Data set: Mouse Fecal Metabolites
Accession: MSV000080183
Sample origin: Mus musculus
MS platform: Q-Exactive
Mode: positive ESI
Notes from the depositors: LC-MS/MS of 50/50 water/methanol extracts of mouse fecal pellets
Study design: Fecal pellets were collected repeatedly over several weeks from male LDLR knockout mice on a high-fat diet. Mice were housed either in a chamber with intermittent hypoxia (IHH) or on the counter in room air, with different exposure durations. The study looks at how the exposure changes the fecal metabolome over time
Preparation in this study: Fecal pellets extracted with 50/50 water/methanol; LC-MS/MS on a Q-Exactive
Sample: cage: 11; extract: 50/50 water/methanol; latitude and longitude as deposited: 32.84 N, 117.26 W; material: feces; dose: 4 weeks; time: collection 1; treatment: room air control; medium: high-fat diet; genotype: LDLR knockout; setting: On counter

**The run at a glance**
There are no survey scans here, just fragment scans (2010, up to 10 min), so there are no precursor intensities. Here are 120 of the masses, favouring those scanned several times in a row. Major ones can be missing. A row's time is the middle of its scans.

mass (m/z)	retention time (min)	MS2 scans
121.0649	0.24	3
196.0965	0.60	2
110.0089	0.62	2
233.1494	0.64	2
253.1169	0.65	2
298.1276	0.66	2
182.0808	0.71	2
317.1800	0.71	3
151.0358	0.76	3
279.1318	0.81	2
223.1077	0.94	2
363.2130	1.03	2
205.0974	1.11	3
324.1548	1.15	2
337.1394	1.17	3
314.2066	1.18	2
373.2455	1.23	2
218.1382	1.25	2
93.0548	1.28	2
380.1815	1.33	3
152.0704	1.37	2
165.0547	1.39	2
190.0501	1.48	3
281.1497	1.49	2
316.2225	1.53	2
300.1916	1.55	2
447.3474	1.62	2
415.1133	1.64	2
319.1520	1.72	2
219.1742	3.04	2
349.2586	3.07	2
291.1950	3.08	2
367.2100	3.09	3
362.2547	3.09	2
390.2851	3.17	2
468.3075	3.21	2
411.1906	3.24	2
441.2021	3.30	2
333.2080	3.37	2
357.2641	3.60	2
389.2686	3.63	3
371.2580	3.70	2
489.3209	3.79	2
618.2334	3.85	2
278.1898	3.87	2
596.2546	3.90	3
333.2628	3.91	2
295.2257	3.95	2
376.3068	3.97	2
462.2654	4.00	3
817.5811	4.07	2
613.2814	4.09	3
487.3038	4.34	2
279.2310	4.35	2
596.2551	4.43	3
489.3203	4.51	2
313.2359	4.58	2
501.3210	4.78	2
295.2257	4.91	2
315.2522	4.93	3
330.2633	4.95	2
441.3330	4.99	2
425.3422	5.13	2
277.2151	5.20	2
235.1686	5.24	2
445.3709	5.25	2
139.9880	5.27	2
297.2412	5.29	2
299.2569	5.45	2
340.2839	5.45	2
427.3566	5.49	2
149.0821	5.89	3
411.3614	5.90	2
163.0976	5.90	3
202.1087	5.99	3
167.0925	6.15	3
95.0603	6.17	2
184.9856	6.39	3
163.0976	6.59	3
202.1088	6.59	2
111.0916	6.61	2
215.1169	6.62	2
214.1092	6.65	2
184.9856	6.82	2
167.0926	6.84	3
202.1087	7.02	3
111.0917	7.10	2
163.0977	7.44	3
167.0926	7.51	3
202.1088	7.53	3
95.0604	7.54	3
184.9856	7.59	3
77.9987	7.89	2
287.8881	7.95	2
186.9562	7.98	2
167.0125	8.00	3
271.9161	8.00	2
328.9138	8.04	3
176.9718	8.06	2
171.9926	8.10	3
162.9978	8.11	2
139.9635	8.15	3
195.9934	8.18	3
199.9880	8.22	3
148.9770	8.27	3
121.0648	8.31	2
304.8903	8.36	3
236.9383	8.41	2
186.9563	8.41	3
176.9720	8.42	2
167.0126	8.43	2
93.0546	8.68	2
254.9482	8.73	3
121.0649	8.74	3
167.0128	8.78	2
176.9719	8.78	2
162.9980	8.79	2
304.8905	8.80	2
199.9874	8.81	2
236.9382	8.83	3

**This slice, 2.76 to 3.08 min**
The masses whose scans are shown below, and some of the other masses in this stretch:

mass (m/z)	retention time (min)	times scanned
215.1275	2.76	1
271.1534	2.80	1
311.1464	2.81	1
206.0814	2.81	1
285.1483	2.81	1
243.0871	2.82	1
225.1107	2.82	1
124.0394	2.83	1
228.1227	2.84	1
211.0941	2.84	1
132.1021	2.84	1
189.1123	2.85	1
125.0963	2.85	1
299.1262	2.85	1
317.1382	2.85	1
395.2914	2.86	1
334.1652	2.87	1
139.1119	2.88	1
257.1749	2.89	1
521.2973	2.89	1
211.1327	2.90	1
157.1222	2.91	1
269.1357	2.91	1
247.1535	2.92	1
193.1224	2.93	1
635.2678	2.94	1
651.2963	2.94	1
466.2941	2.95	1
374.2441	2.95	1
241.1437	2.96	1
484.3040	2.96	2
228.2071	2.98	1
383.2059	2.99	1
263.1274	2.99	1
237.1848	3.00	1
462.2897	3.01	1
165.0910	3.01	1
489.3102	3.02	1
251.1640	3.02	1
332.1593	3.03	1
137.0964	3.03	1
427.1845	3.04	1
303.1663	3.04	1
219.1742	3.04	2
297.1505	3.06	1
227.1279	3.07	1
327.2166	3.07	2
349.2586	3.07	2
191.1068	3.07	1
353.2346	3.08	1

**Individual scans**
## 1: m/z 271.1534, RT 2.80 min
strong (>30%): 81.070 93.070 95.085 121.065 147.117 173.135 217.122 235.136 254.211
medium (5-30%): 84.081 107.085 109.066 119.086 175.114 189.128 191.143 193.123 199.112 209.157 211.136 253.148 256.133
Precursor loses 3 H2O to 217.122. By mass alone: 147.117 C11H15+, 119.086 C9H11+, 109.066 C7H9O+, 107.085 C8H11+, 95.085 C7H11+, 93.070 C7H9+, 84.081 C5H10N+, 81.070 C6H9+.

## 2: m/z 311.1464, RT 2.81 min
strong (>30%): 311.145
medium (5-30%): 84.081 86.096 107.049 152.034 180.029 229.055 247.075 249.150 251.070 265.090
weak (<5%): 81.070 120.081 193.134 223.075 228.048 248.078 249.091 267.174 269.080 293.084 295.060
By mass alone: 120.081 C8H10N+, 86.096 C5H12N+, 84.081 C5H10N+, 81.070 C6H9+.

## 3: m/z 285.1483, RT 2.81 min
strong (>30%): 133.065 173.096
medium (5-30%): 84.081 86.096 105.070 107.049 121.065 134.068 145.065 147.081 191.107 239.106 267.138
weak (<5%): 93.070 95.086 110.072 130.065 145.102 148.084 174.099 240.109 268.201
C18H21O3+; most likely C18H20O3 as [M+H]+. No structure assigned.
Chance of each structure: CC1c2cc(CCCO)ccc2OC1c1ccc(O)cc1 as [M+H]+ (0.07); Enterodiol, OCC(Cc1cccc(O)c1)C(CO)Cc1cccc(O)c1 as [M+H-H2O]+ (0.05); something else (0.88)
Peaks: m/z 267.138 C18H19O2+ loss of H2O; m/z 239.106 C16H15O2+ loss of C2H6O; m/z 191.107 C12H15O2+ loss of C6H6O; m/z 173.096 C12H13O+ loss of C6H8O2; m/z 147.081 C10H11O+ loss of C8H10O2; m/z 145.065 C10H9O+ loss of C8H12O2; m/z 133.065 C9H9O+ loss of C9H12O2; m/z 121.065 C8H9O+ loss of C10H12O2; m/z 107.049 C7H7O+ loss of C11H14O2; m/z 105.070 C8H9+ loss of C10H12O3

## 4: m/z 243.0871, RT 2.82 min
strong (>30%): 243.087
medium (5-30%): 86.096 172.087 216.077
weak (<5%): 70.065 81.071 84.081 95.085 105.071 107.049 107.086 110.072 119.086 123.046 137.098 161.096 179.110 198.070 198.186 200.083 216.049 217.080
Tentatively lumichrome, Cc1cc2nc3[nH]c(=O)[nH]c(=O)c3nc2cc1C (C12H10N4O2, [M+H]+). Likely class: Pteridines and derivatives.
Chance of each structure for C12H10N4O2 [M+H]+: lumichrome, Cc1cc2nc3[nH]c(=O)[nH]c(=O)c3nc2cc1C (0.58); 1,8-dimethylbenzo[g]pteridine-2,4-dione, Cc1ccc2nc3c(=O)[nH]c(=O)n(C)c3nc2c1 (0.04); something else (0.38)
Peaks: m/z 243.087 precursor; m/z 216.077 C11H10N3O2+ loss of HCN; m/z 200.083 C11H10N3O+ loss of HNCO; m/z 172.087 C10H10N3+ loss of C2HNO2; m/z 119.086 C9H11+ loss of C3N4O2; m/z 107.049 C7H7O+ loss of C5H4N4O; m/z 105.071 C8H9+ loss of C4H2N4O2

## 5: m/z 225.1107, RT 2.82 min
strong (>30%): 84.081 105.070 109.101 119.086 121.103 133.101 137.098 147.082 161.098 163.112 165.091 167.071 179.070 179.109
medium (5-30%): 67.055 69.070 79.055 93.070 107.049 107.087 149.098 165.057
Precursor loses C2H6O to 179.070, C2H4O2 to 165.091, C5H8O4 to 93.070. By mass alone: 133.101 C10H13+, 119.086 C9H11+, 109.101 C8H13+, 105.070 C8H9+, 93.070 C7H9+, 84.081 C5H10N+, 69.070 C5H9+, 67.055 C5H7+.

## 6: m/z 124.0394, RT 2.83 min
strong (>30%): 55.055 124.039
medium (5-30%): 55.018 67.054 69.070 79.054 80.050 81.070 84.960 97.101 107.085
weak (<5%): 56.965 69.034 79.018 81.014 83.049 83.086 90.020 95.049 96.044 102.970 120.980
Ion formula probably C6H6NO2+. Some main peaks are unassigned, so the spectrum may be mixed.

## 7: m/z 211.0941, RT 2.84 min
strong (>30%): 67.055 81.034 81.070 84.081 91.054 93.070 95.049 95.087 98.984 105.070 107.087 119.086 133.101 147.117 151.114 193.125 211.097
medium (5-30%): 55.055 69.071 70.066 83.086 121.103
By mass alone: 95.087 C7H11+, 83.086 C6H11+, 81.070 C6H9+, 69.071 C5H9+, 67.055 C5H7+, 55.055 C4H7+.

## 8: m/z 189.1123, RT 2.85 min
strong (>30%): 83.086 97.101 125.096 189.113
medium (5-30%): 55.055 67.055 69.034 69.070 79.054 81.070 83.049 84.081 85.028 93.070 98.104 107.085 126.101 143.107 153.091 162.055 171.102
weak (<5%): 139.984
[M+H]+ of Azelaic acid (C9H16O4); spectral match. O=C(O)CCCCCCCC(=O)O In shorthand, FA 9:1;O2. (Lipids and lipid-like molecules / Fatty Acyls).
Peaks: m/z 189.113 precursor; m/z 171.102 C9H15O3+ loss of H2O; m/z 153.091 C9H13O2+ loss of 2 H2O; m/z 143.107 C8H15O2+ loss of CH2O2; m/z 125.096 C8H13O+ loss of CH2O2 + H2O; m/z 107.085 C8H11+; m/z 97.101 C7H13+ loss of C2H4O4; m/z 93.070 C7H9+; m/z 85.028 C4H5O2+ loss of C5H12O2; m/z 83.086 C6H11+ loss of C3H6O4; m/z 83.049 C5H7O+ loss of C4H10O3; m/z 81.070 C6H9+ loss of C3H8O4; m/z 79.054 C6H7+; m/z 69.070 C5H9+ loss of C4H8O4; m/z 69.034 C4H5O+ loss of C5H12O3; m/z 67.055 C5H7+ loss of C4H10O4; m/z 55.055 C4H7+ loss of C5H10O4

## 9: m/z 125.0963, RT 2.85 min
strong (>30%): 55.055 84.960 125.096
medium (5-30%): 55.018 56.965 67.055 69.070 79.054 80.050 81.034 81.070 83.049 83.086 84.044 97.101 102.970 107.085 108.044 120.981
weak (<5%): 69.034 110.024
C8H13O+; most likely C8H12O as [M+H]+. No structure assigned.

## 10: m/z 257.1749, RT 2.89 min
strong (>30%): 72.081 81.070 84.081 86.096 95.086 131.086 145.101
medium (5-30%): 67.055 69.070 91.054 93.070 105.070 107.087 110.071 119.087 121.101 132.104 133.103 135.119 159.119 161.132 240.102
By mass alone: 121.101 C9H13+, 107.087 C8H11+, 95.086 C7H11+, 93.070 C7H9+, 86.096 C5H12N+, 84.081 C5H10N+, 81.070 C6H9+, 72.081 C4H10N+, 69.070 C5H9+, 67.055 C5H7+. Tentative formulas, best first: C15H21N4+, score 0.11.

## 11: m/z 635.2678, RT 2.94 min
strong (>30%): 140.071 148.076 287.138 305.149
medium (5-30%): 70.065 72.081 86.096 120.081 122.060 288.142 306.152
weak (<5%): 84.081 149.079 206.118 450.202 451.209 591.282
By mass alone: 120.081 C8H10N+, 86.096 C5H12N+, 72.081 C4H10N+, 70.065 C4H8N+.

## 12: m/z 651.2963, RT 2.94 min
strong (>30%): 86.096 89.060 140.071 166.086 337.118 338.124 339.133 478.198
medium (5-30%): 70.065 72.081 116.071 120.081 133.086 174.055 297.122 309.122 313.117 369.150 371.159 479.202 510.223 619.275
Ion formula probably C34H43N4O9+. A better scan would help confirm this.
Peaks: m/z 619.275 C33H39N4O8+ loss of CH4O; m/z 371.159 C20H23N2O5+; m/z 369.150 C25H21O3+; m/z 339.133 C19H19N2O4+; m/z 338.124 C16H20NO7+; m/z 337.118 C19H17N2O4+; m/z 313.117 C17H17N2O4+; m/z 309.122 C18H17N2O3+; m/z 297.122 C17H17N2O3+; m/z 174.055 C10H8NO2+; m/z 166.086 C9H12NO2+; m/z 140.071 C7H10NO2+; m/z 120.081 C8H10N+; m/z 116.071 C5H10NO2+; m/z 86.096 C5H12N+; m/z 72.081 C4H10N+; m/z 70.065 C4H8N+

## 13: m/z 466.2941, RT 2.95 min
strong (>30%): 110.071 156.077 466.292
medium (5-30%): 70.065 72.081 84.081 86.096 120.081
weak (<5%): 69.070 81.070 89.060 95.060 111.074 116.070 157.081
Ion formula probably C24H40N3O6+.
Peaks: m/z 466.292 precursor; m/z 156.077 C6H10N3O2+; m/z 120.081 C8H10N+; m/z 116.070 C5H10NO2+; m/z 110.071 C5H8N3+; m/z 86.096 C5H12N+; m/z 84.081 C5H10N+; m/z 72.081 C4H10N+; m/z 70.065 C4H8N+

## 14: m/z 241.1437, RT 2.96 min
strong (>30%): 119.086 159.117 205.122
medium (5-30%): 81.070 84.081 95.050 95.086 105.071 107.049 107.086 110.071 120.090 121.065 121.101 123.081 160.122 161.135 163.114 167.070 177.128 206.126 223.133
Precursor loses H2O to 223.133, 2 H2O to 205.122, CH2O2 + H2O to 177.128, C6H10O4 to 95.086. By mass alone: 121.101 C9H13+, 119.086 C9H11+, 107.086 C8H11+, 105.071 C8H9+, 95.086 C7H11+, 95.050 C6H7O+, 84.081 C5H10N+, 81.070 C6H9+.

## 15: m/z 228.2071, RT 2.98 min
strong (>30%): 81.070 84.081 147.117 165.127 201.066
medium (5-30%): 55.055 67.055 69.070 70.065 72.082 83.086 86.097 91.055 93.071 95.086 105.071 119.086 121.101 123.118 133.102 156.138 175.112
Ion formula probably C12H26N3O+. The call may need more than this one scan.
Peaks: m/z 156.138 C9H18NO+ loss of C3H8N2; m/z 121.101 C9H13+; m/z 119.086 C9H11+; m/z 105.071 C8H9+; m/z 95.086 C7H11+ loss of C5H15N3O; m/z 93.071 C7H9+; m/z 91.055 C7H7+; m/z 86.097 C5H12N+ loss of C7H14N2O; m/z 84.081 C5H10N+ loss of C7H16N2O; m/z 83.086 C6H11+ loss of C6H15N3O; m/z 81.070 C6H9+ loss of C6H17N3O; m/z 72.082 C4H10N+ loss of C8H16N2O; m/z 70.065 C4H8N+ loss of C8H18N2O; m/z 69.070 C5H9+ loss of C7H17N3O; m/z 67.055 C5H7+ loss of C7H19N3O; m/z 55.055 C4H7+ loss of C8H19N3O

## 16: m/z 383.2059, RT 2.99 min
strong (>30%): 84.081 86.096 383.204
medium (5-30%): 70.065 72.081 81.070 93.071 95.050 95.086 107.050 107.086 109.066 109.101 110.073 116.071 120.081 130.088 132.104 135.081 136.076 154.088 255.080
By mass alone: 120.081 C8H10N+, 116.071 C5H10NO2+, 109.101 C8H13+, 109.066 C7H9O+, 107.086 C8H11+, 107.050 C7H7O+, 95.086 C7H11+, 95.050 C6H7O+, 93.071 C7H9+, 86.096 C5H12N+, 84.081 C5H10N+, 81.070 C6H9+, 72.081 C4H10N+, 70.065 C4H8N+.

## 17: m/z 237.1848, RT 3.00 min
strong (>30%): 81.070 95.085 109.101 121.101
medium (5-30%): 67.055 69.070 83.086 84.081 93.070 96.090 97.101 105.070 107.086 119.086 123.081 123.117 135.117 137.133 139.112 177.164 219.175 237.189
Precursor loses C2H4O2 to 177.164. By mass alone: 137.133 C10H17+, 135.117 C10H15+, 123.117 C9H15+, 121.101 C9H13+, 119.086 C9H11+, 109.101 C8H13+, 107.086 C8H11+, 105.070 C8H9+, 97.101 C7H13+, 95.085 C7H11+, 93.070 C7H9+, 83.086 C6H11+, 81.070 C6H9+, 69.070 C5H9+, 67.055 C5H7+.

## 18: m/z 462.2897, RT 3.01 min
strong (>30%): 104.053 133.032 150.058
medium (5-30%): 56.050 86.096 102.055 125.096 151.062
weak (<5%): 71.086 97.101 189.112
Ion formula probably C23H44NO6S+.
Peaks: m/z 189.112 C9H17O4+; m/z 150.058 C5H12NO2S+; m/z 133.032 C5H9O2S+; m/z 125.096 C8H13O+; m/z 104.053 C4H10NS+; m/z 102.055 C4H8NO2+; m/z 97.101 C7H13+; m/z 86.096 C5H12N+; m/z 56.050 C3H6N+

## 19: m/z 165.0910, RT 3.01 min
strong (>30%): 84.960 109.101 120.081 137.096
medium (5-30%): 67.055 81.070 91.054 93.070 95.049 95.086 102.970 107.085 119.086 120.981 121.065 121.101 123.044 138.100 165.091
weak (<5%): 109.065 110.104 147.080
Precursor loses CO to 137.096, CH2O2 to 119.086. By mass alone: 121.101 C9H13+, 120.081 C8H10N+, 119.086 C9H11+, 109.101 C8H13+, 107.085 C8H11+, 95.086 C7H11+, 93.070 C7H9+, 91.054 C7H7+, 81.070 C6H9+, 67.055 C5H7+.

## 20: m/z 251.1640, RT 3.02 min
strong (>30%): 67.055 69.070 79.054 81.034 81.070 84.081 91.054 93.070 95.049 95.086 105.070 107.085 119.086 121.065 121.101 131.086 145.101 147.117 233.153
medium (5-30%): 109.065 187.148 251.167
Precursor loses H2O to 233.153, CH2O2 + H2O to 187.148. By mass alone: 147.117 C11H15+, 145.101 C11H13+, 131.086 C10H11+, 121.101 C9H13+, 119.086 C9H11+, 107.085 C8H11+, 105.070 C8H9+, 95.086 C7H11+, 93.070 C7H9+, 91.054 C7H7+, 84.081 C5H10N+, 81.070 C6H9+, 79.054 C6H7+, 69.070 C5H9+, 67.055 C5H7+.

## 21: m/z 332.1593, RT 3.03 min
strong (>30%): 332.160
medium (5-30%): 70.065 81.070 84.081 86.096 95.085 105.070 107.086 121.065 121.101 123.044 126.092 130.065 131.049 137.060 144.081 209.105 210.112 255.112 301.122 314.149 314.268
C17H22N3O4+; most likely C17H21N3O4 as [M+H]+. No structure assigned. A better scan would help confirm this.
Chance of each structure for C17H18N2O4 [M+NH4]+: DMCM, CCc1c(C(=O)OC)ncc2[nH]c3cc(OC)c(OC)cc3c12 (0.15); something else (0.85)
Peaks: m/z 332.160 precursor; m/z 314.149 C17H20N3O3+ loss of H2O; m/z 255.112 C15H15N2O2+ loss of C2H7NO2; m/z 210.112 C11H16NO3+ loss of C6H6N2O; m/z 144.081 C10H10N+ loss of C7H12N2O4; m/z 137.060 C8H9O2+ loss of C9H13N3O2; m/z 131.049 C9H7O+; m/z 130.065 C9H8N+; m/z 126.092 C7H12NO+; m/z 123.044 C7H7O2+; m/z 121.101 C9H13+; m/z 121.065 C8H9O+; m/z 107.086 C8H11+; m/z 105.070 C8H9+; m/z 95.085 C7H11+; m/z 86.096 C5H12N+; m/z 84.081 C5H10N+; m/z 81.070 C6H9+; m/z 70.065 C4H8N+

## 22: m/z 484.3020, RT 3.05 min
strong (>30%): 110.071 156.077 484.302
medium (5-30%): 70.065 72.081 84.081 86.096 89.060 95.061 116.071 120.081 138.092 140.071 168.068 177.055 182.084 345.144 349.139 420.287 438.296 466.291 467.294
C24H42N3O7+; most likely C24H41N3O7 as [M+H]+. No structure assigned. Likely class: Carboxylic acids and derivatives. A better scan would help confirm this.
Peaks: m/z 484.302 precursor; m/z 466.291 C24H40N3O6+ loss of H2O; m/z 438.296 C23H40N3O5+ loss of CH2O2; m/z 420.287 C23H38N3O4+ loss of CH2O2 + H2O; m/z 177.055 C10H9O3+; m/z 156.077 C6H10N3O2+; m/z 140.071 C7H10NO2+; m/z 138.092 C8H12NO+; m/z 120.081 C8H10N+; m/z 116.071 C5H10NO2+; m/z 110.071 C5H8N3+; m/z 95.061 C5H7N2+; m/z 86.096 C5H12N+; m/z 84.081 C5H10N+; m/z 72.081 C4H10N+; m/z 70.065 C4H8N+

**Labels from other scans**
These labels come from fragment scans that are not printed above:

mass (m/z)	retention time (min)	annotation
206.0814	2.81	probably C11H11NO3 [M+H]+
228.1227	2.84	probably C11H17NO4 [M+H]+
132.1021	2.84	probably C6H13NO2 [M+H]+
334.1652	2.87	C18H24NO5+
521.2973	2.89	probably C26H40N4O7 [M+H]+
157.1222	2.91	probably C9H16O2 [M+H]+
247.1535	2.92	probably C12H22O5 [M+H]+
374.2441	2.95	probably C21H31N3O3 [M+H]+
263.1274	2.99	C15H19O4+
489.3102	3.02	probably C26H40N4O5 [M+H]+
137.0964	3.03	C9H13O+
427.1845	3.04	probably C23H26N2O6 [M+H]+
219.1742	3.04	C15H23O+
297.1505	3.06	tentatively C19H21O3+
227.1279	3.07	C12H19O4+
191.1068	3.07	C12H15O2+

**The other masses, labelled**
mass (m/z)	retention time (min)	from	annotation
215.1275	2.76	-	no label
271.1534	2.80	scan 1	no label
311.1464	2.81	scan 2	no label
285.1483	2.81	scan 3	probably C18H20O3 [M+H]+
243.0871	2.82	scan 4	tentatively lumichrome, C12H10N4O2 [M+H]+
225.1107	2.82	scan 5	no label
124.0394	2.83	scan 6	tentatively C6H6NO2+ (the spectrum may be mixed)
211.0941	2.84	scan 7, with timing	probably [M+Na]+ of the molecule that gives 189.1123 (putatively Azelaic acid)
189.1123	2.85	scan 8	putatively Azelaic acid, C9H16O4 [M+H]+
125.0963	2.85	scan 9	probably C8H12O [M+H]+
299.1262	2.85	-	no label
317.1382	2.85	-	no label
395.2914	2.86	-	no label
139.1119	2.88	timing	probably [M+H-H2O]+ of the molecule that gives 157.1222 (C9H16O2)
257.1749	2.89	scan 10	no label
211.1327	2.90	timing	probably [M+H-2H2O]+ of the molecule that gives 247.1535 (C12H22O5)
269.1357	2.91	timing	probably [M+Na]+ of the molecule that gives 247.1535 (C12H22O5)
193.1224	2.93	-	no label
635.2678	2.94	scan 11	no label
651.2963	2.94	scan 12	tentatively C34H43N4O9+
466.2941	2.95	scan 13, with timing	probably [M+H-H2O]+ of the molecule that gives 484.3040 (C24H41N3O7)
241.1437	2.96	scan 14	no label
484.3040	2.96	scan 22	probably C24H41N3O7 [M+H]+
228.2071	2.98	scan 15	tentatively C12H26N3O+
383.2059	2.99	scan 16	no label
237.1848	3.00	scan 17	no label
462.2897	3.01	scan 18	tentatively C23H44NO6S+
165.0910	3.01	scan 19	no label
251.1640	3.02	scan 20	no label
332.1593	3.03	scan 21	probably C17H21N3O4 [M+H]+
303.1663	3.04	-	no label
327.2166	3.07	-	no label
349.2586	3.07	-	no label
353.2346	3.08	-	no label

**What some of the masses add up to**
- At 2.85 min, 2 masses probably come from one molecule, putatively Azelaic acid (C9H16O4): 189.1123 [M+H]+ and 211.0941 [M+Na]+.
- At 2.91 min, 2 masses probably come from one molecule, C9H16O2: 157.1222 [M+H]+ and 139.1119 [M+H-H2O]+.
- At 2.92 min, 3 masses probably come from one molecule, C12H22O5: 247.1535 [M+H]+, 269.1357 [M+Na]+ and 211.1327 [M+H-2H2O]+.
- At 2.96 min, 2 masses probably come from one molecule, C24H41N3O7: 484.3040 [M+H]+ and 466.2941 [M+H-H2O]+.